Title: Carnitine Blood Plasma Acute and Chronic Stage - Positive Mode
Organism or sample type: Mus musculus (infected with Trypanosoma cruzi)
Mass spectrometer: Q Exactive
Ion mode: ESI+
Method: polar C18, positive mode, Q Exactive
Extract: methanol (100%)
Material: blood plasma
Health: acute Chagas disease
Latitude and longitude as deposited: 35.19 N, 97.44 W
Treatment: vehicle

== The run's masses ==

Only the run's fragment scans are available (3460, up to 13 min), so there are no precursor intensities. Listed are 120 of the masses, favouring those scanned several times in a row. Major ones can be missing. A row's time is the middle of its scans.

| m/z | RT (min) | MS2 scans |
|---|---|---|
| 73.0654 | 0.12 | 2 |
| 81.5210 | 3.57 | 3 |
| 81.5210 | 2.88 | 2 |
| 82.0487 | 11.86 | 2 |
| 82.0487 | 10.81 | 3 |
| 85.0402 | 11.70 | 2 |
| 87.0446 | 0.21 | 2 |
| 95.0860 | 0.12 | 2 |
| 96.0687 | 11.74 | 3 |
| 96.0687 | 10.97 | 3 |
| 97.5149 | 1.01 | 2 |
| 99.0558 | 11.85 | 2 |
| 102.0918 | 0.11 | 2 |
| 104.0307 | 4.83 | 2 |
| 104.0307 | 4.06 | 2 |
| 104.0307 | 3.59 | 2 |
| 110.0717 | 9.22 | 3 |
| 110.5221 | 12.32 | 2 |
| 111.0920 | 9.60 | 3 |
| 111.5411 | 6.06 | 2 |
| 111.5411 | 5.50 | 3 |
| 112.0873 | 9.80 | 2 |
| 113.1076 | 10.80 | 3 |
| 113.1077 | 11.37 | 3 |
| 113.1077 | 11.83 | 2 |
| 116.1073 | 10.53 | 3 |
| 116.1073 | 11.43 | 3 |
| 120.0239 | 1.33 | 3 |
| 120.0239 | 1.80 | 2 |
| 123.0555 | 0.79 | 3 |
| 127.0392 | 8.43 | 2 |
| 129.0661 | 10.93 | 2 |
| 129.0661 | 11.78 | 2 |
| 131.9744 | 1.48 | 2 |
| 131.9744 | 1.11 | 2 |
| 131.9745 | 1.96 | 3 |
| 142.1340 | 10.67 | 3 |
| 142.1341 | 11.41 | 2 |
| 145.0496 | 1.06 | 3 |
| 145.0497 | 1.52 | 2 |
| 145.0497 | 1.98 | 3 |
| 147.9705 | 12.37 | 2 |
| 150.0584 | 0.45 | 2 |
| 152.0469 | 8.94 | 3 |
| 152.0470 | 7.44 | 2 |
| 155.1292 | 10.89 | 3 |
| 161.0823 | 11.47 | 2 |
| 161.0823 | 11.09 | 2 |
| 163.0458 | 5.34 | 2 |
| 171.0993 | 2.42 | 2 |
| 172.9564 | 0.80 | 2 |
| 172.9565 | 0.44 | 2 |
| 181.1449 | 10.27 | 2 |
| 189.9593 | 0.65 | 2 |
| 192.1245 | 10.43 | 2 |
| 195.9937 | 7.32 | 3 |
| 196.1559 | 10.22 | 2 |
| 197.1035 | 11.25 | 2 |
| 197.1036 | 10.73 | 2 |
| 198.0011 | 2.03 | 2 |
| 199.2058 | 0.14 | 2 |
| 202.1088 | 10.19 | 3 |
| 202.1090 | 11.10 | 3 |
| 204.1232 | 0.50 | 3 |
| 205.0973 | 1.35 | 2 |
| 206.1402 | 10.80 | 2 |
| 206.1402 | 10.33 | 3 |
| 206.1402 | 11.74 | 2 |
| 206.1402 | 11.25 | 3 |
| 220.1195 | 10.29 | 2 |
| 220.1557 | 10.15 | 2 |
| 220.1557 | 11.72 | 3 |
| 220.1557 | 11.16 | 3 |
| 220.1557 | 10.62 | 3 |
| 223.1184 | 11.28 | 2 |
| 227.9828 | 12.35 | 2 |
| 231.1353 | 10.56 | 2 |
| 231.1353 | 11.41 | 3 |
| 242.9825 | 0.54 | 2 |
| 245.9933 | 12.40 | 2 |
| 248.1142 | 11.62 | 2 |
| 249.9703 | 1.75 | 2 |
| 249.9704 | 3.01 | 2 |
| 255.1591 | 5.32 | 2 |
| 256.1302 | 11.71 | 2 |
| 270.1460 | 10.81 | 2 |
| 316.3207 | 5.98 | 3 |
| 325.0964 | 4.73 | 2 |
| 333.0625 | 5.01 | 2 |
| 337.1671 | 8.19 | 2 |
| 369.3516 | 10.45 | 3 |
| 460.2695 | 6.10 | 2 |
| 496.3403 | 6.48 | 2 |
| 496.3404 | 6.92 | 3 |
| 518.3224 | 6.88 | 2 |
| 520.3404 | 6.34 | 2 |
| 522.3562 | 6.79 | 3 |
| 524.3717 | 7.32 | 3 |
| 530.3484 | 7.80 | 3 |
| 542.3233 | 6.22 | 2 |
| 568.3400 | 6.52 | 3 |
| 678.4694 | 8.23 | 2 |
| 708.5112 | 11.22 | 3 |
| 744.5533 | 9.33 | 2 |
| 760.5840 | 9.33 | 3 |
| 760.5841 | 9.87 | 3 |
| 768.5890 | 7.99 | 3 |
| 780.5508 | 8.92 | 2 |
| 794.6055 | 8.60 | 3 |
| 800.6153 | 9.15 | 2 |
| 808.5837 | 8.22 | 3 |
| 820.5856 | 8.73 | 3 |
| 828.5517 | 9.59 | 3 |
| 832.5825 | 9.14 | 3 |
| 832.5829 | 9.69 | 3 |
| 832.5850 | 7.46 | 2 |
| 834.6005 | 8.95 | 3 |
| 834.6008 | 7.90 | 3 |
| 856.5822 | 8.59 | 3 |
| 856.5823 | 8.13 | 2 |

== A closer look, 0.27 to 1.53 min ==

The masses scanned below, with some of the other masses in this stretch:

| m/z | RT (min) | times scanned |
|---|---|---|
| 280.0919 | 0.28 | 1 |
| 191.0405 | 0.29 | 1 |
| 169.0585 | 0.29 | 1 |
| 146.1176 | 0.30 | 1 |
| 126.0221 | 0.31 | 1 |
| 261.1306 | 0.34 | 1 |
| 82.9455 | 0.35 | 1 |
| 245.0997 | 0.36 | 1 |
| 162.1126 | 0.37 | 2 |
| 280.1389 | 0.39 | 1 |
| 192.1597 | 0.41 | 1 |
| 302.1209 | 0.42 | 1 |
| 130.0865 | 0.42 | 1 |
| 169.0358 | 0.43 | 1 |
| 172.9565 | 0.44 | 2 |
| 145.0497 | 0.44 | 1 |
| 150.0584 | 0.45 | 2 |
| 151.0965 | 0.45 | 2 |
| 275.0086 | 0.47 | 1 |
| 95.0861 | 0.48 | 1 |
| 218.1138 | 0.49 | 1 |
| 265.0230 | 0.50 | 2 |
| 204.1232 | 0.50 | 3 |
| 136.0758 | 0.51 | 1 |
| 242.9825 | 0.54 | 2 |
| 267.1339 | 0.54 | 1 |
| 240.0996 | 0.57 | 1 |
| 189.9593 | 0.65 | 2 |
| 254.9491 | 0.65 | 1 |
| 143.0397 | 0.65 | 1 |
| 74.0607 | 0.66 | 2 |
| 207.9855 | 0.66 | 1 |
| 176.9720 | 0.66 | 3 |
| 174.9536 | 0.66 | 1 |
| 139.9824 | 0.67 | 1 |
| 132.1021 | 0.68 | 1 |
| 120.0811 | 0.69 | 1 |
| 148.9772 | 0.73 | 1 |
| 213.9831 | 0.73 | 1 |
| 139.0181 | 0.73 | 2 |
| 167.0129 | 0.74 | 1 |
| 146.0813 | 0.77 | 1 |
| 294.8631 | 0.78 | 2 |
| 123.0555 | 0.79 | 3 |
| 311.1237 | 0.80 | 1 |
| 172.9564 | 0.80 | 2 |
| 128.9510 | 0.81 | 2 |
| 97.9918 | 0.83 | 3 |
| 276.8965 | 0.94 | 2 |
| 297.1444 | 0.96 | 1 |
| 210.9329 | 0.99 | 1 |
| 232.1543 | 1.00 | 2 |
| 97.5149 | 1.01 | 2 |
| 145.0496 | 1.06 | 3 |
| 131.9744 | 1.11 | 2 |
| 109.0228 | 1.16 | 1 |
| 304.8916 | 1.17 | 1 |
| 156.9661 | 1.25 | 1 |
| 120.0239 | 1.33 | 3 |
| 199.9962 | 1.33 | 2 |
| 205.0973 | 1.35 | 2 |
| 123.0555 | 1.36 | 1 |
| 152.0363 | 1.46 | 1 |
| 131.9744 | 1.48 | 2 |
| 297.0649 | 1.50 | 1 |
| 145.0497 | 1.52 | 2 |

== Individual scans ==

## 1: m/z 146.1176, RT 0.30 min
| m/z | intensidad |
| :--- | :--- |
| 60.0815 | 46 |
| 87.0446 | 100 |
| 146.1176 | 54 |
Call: Composition C7H16NO2+; not identified further. Estimated probability 1.00.
Peaks: 60.0815 = C3H10N+ (loss of C4H6O2); 87.0446 = C4H7O2+ (loss of C3H9N); 146.1176 = C7H16NO2+ precursor
Ranked candidates for C7H16NO2 [M]+: 0.41 Deoxycarnitine, C[N+](C)(C)CCCC(=O)O; 0.32 Acetylcholine, CC(=O)OCC[N+](C)(C)C; 0.27 none of these

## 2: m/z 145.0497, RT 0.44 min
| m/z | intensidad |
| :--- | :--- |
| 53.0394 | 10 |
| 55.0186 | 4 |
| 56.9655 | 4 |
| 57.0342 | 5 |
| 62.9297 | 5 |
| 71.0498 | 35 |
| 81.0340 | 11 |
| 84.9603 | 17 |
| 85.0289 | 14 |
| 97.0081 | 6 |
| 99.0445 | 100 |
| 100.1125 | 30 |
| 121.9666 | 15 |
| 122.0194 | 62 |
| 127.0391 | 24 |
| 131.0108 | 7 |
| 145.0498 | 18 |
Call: Composition C6H9O4+; not identified further. Estimated probability 1.00.
Peaks: 53.0394 = C4H5+ (loss of C2H4O4); 55.0186 = C3H3O+ (loss of C3H6O3); 57.0342 = C3H5O+ (loss of C3H4O3); 71.0498 = C4H7O+ (loss of C2H2O3); 81.0340 = C5H5O+ (loss of CH2O2 + H2O); 85.0289 = C4H5O2+ (loss of C2H4O2); 99.0445 = C5H7O2+ (loss of CH2O2); 127.0391 = C6H7O3+ (loss of H2O); 145.0498 = C6H9O4+ precursor

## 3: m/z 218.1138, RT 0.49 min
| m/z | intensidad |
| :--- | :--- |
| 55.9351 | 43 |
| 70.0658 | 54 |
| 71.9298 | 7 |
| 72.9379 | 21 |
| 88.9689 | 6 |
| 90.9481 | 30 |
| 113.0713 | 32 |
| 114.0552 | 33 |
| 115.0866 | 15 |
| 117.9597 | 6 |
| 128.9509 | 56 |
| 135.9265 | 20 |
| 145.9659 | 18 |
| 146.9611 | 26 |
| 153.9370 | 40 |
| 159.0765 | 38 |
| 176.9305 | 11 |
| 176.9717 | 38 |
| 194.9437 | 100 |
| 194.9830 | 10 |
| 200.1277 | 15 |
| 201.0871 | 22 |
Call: Losses from the precursor: NH3 to 201.0871. By mass alone: 159.0765 C6H11N2O3+, 115.0866 C5H11N2O+, 114.0552 C5H8NO2+, 113.0713 C5H9N2O+, 70.0658 C4H8N+.

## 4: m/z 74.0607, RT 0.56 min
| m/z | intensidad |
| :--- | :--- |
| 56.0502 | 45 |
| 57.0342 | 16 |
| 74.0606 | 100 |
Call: Ion formula probably C3H8NO+. Estimated probability 0.89.
Peaks: 56.0502 = C3H6N+ (loss of H2O); 57.0342 = C3H5O+ (loss of NH3); 74.0606 = C3H8NO+ precursor
Ranked candidates for C3H7NO [M+H]+: 0.15 2-aminoprop-2-en-1-ol, C=C(N)CO; 0.11 N-Methylacetamide, CNC(C)=O; 0.09 Propanamide, CCC(N)=O; 0.08 3-aminoprop-2-en-1-ol, NC=CCO; 0.07 Aminoacetone, CC(=O)CN; 0.50 none of these

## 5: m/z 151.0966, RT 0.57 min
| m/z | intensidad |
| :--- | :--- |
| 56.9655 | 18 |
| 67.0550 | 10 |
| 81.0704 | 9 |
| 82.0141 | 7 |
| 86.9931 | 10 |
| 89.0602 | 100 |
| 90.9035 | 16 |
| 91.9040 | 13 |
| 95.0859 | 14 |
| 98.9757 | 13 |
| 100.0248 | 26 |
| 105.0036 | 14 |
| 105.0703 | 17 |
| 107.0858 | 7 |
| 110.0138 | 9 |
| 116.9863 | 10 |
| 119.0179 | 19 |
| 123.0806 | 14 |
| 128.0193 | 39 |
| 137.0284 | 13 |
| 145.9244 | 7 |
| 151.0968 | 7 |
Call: Likely Triethylene glycol, OCCOCCOCCO (C6H14O4, [M+H]+). Some main peaks are unassigned, so the spectrum may be mixed.

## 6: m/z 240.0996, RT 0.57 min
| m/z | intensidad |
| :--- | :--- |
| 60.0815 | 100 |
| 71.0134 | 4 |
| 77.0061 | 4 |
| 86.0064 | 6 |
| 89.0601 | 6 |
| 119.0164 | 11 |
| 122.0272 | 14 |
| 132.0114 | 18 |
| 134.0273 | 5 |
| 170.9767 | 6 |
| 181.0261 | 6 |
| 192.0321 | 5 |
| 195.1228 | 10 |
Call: Ion formula probably C8H19NO5P+. This ion alone may not settle the call. Estimated probability 0.86.
Peaks: 60.0815 = C3H10N+; 71.0134 = C3H3O2+; 89.0601 = C4H9O2+; 181.0261 = C5H10O5P+ (loss of C3H9N)

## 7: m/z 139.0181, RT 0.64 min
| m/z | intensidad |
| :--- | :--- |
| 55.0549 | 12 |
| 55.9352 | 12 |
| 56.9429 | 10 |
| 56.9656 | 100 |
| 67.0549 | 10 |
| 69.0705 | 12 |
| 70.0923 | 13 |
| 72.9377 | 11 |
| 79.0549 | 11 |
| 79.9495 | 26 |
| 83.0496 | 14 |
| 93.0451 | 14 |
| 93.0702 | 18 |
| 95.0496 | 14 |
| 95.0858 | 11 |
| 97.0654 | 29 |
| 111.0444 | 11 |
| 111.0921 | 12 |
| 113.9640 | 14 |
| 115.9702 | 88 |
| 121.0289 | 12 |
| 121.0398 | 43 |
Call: Reads as inorganic or metal-containing ion. A better scan would help confirm this. Estimated probability 0.78.

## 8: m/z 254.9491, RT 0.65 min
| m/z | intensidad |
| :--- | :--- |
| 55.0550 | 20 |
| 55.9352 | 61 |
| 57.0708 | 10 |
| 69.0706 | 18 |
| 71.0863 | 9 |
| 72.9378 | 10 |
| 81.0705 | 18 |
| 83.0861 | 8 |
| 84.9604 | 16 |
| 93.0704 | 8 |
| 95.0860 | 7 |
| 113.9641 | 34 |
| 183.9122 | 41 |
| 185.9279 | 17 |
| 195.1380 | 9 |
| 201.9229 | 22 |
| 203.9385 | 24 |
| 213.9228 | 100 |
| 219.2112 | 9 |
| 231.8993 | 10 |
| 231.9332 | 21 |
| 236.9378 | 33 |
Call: Likely iron adduct ion: FeC7H6N3O2Cl+. Estimated probability 0.65.

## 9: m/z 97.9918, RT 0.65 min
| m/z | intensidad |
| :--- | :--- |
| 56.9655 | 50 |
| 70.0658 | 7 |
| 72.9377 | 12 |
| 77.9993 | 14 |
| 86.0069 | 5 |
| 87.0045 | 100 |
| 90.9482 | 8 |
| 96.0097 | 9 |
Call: Likely magnesium adduct ion: MgC2H4NS+. Estimated probability 0.91.

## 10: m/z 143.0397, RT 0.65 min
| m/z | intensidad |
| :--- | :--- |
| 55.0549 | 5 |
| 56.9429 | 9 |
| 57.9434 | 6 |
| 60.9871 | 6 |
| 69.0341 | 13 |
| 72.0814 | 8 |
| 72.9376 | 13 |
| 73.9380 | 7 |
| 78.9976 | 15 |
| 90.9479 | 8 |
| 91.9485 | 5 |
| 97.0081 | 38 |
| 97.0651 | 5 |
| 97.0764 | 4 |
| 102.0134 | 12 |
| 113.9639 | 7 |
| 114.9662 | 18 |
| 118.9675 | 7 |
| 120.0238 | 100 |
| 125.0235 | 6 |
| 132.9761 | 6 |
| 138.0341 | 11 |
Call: By mass alone: 97.0651 C6H9O+, 69.0341 C4H5O+.

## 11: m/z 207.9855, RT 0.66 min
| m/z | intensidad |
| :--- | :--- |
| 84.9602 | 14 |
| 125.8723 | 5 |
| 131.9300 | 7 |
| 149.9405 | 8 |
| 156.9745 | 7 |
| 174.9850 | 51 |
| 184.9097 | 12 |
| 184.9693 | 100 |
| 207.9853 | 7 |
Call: Reads as inorganic or metal-containing ion. Estimated probability 0.80.

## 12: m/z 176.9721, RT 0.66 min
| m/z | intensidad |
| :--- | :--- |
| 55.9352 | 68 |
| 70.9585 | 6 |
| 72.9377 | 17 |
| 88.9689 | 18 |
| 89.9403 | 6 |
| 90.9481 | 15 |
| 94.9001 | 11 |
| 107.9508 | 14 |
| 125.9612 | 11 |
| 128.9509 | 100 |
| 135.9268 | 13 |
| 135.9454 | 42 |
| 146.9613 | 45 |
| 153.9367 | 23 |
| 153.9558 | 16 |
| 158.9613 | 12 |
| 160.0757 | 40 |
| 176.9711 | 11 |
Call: Reads as inorganic or metal-containing ion. Estimated probability 0.80.

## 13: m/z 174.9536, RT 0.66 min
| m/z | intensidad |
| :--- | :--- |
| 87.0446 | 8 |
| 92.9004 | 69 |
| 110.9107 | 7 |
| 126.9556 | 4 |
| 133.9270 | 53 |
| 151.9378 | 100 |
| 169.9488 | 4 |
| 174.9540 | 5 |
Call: Reads as inorganic or metal-containing ion. Estimated probability 0.80.

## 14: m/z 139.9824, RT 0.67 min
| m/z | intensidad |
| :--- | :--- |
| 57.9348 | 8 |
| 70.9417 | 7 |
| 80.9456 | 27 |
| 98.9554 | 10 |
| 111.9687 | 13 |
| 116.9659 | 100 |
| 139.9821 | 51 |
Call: Reads as inorganic or metal-containing ion. Estimated probability 0.80.

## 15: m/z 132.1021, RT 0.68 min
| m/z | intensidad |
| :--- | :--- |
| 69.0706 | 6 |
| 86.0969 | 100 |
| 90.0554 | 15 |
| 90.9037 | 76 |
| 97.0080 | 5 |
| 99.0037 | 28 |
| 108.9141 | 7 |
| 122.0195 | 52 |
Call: Composition C6H14NO2+; not identified further. Possibly formed in the source. Some main peaks are unassigned, so the spectrum may be mixed.

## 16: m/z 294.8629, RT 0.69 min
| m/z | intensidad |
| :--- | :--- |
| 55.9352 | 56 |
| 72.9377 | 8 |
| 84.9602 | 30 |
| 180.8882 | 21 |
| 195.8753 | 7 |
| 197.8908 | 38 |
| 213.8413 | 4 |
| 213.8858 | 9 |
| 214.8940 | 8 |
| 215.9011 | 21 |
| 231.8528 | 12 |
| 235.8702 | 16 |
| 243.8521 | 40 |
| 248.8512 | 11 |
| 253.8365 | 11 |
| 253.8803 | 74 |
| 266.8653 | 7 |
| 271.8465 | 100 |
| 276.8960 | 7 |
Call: Reads as inorganic or metal-containing ion. Estimated probability 0.80.

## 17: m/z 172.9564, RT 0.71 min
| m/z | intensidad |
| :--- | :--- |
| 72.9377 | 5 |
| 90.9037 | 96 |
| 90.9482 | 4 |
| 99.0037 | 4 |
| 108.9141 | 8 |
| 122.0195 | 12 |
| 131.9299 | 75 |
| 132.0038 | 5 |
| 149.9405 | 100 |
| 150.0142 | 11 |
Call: Reads as inorganic or metal-containing ion. Estimated probability 0.80.

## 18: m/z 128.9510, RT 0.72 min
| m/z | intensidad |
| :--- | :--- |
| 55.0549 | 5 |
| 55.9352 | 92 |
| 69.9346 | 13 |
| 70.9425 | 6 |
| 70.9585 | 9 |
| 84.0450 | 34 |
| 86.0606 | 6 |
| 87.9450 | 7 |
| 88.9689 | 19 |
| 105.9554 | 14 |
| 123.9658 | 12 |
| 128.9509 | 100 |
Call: Ion formula probably C2H3Cl2O2+. Some main peaks are unassigned, so the spectrum may be mixed.

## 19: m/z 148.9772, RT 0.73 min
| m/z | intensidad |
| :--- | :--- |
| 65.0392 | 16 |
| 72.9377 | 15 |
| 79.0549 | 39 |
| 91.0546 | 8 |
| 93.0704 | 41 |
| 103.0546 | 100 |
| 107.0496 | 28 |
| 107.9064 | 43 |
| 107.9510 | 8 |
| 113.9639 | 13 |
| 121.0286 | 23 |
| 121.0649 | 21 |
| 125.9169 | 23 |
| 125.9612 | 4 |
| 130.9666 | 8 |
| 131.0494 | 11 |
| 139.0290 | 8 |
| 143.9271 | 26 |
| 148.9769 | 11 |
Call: Reads as inorganic or metal-containing ion. A better scan would help confirm this. Estimated probability 0.78.

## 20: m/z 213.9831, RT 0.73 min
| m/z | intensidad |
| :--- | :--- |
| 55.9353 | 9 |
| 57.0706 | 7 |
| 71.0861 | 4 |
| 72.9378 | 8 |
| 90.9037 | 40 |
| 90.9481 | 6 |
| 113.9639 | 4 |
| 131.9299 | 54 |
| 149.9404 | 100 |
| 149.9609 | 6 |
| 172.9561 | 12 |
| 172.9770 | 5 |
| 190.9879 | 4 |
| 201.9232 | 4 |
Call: Reads as inorganic or metal-containing ion. Estimated probability 0.80.

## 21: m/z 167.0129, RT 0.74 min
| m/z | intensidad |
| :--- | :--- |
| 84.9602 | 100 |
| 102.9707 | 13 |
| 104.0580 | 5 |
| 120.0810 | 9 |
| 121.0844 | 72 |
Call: Reads as inorganic or metal-containing ion. A better scan would help confirm this. Estimated probability 0.78.

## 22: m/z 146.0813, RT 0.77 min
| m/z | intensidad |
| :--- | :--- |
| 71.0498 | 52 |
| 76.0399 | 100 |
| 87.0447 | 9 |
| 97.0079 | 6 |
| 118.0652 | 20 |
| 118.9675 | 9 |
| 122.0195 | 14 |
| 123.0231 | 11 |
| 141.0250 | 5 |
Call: Ion formula probably C6H12NO3+. This ion alone may not settle the call. Estimated probability 0.89.
Peaks: 71.0498 = C4H7O+ (loss of C2H5NO2); 76.0399 = C2H6NO2+ (loss of C4H6O); 87.0447 = C4H7O2+ (loss of C2H5NO)

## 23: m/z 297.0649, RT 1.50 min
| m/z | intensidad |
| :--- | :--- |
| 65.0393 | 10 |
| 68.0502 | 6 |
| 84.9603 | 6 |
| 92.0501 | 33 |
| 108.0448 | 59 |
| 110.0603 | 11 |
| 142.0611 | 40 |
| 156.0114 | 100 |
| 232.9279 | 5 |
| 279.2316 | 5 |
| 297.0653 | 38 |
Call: Ion C11H13N4O4S+, likely [M+H]+ of C11H12N4O4S; structure open. Estimated probability 0.96.
Peaks: 65.0393 = C5H5+; 68.0502 = C4H6N+; 92.0501 = C6H6N+; 108.0448 = C6H6NO+; 110.0603 = C6H8NO+; 142.0611 = C5H8N3O2+; 156.0114 = C6H6NO2S+; 297.0653 = C11H13N4O4S+ precursor
Ranked candidates for C11H12N4O4S [M+H]+: 0.15 COc1cc(NS(=O)(=O)c2ccc(N)cc2)[nH]c(=O)n1; 0.04 COc1cnc(NS(=O)(=O)c2ccc(N)cc2)[nH]c1=O; 0.81 none of these

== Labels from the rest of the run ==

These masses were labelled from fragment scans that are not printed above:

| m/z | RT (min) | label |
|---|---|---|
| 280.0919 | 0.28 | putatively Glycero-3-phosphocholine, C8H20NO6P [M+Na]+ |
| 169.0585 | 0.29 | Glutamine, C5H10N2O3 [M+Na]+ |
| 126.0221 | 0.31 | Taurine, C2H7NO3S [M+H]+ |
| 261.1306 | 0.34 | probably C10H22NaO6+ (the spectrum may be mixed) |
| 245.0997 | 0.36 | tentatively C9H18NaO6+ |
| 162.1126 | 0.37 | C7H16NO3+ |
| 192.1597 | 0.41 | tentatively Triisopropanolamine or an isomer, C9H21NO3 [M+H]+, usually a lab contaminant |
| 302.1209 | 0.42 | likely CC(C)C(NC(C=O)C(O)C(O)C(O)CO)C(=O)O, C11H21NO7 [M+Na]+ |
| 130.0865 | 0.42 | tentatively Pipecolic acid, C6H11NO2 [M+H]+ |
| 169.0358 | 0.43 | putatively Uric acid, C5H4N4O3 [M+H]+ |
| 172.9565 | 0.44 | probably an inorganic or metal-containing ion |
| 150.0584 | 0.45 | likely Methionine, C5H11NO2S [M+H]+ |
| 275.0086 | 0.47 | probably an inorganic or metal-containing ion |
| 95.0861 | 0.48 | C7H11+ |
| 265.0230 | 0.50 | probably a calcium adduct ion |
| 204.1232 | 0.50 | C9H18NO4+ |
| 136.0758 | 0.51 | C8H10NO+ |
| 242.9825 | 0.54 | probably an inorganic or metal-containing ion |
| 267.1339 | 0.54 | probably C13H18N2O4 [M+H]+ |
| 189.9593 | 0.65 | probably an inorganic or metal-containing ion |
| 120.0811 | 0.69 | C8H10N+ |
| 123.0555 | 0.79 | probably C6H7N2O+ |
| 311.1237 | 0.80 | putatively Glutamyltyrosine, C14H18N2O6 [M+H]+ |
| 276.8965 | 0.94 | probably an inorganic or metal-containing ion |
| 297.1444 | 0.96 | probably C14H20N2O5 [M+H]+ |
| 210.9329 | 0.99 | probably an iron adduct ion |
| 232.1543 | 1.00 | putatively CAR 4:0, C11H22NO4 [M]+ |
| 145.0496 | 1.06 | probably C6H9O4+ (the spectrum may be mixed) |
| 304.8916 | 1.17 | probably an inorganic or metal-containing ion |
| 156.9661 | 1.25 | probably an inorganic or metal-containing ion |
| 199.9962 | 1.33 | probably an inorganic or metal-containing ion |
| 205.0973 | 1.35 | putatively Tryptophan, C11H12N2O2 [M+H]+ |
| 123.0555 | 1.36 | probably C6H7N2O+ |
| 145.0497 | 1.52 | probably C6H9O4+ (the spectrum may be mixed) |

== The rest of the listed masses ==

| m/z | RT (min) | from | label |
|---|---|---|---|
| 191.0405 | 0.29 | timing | probably [M+2Na-H]+ of the molecule that gives 169.0585 (Glutamine) |
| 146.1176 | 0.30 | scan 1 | C7H16NO2+ |
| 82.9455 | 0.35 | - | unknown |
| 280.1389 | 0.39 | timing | probably [M+H]+ of the molecule that gives 302.1209 (likely CC(C)C(NC(C=O)C(O)C(O)C(O)CO)C(=O)O) |
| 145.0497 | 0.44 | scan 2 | C6H9O4+ |
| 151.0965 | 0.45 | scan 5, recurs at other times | likely Triethylene glycol, C6H14O4 [M+H]+ (the spectrum may be mixed), usually a lab contaminant (perhaps background, or a peak's tail) |
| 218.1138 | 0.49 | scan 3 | unknown |
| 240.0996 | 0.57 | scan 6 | tentatively C8H19NO5P+ |
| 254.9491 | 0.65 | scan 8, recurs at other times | probably an iron adduct ion (perhaps background, or a peak's tail) |
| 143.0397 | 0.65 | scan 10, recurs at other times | unknown (perhaps background, or a peak's tail) |
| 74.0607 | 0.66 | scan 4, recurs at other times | tentatively C3H8NO+ (perhaps background, or a peak's tail) |
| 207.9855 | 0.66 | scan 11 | probably an inorganic or metal-containing ion |
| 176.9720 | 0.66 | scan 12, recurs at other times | probably an inorganic or metal-containing ion (perhaps background, or a peak's tail) |
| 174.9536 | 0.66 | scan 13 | probably an inorganic or metal-containing ion |
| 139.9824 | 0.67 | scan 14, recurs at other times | probably an inorganic or metal-containing ion (perhaps background, or a peak's tail) |
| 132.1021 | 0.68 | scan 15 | probably C6H14NO2+ (the spectrum may be mixed) |
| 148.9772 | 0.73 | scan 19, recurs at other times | probably an inorganic or metal-containing ion (perhaps background, or a peak's tail) |
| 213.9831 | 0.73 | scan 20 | probably an inorganic or metal-containing ion |
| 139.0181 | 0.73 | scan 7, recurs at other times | probably an inorganic or metal-containing ion (perhaps background, or a peak's tail) |
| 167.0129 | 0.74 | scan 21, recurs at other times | probably an inorganic or metal-containing ion (perhaps background, or a peak's tail) |
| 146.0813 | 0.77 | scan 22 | tentatively C6H12NO3+ |
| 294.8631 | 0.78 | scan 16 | probably an inorganic or metal-containing ion |
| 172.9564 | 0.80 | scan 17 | probably an inorganic or metal-containing ion |
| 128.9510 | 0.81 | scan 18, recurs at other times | tentatively C2H3Cl2O2+ (the spectrum may be mixed) (perhaps background, or a peak's tail) |
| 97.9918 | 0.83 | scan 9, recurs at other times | probably a magnesium adduct ion (perhaps background, or a peak's tail) |
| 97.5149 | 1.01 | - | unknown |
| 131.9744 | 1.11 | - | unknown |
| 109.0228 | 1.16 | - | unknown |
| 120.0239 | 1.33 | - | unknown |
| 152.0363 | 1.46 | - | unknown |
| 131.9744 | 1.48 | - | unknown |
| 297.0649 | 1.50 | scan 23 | probably C11H12N4O4S [M+H]+ |

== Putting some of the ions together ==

- At 0.29 min, 2 masses probably come from one molecule, Glutamine (C5H10N2O3): 169.0585 [M+Na]+ and 191.0405 [M+2Na-H]+.
- At 0.42 min, 2 masses probably come from one molecule, likely CC(C)C(NC(C=O)C(O)C(O)C(O)CO)C(=O)O (C11H21NO7): 302.1209 [M+Na]+ and 280.1389 [M+H]+.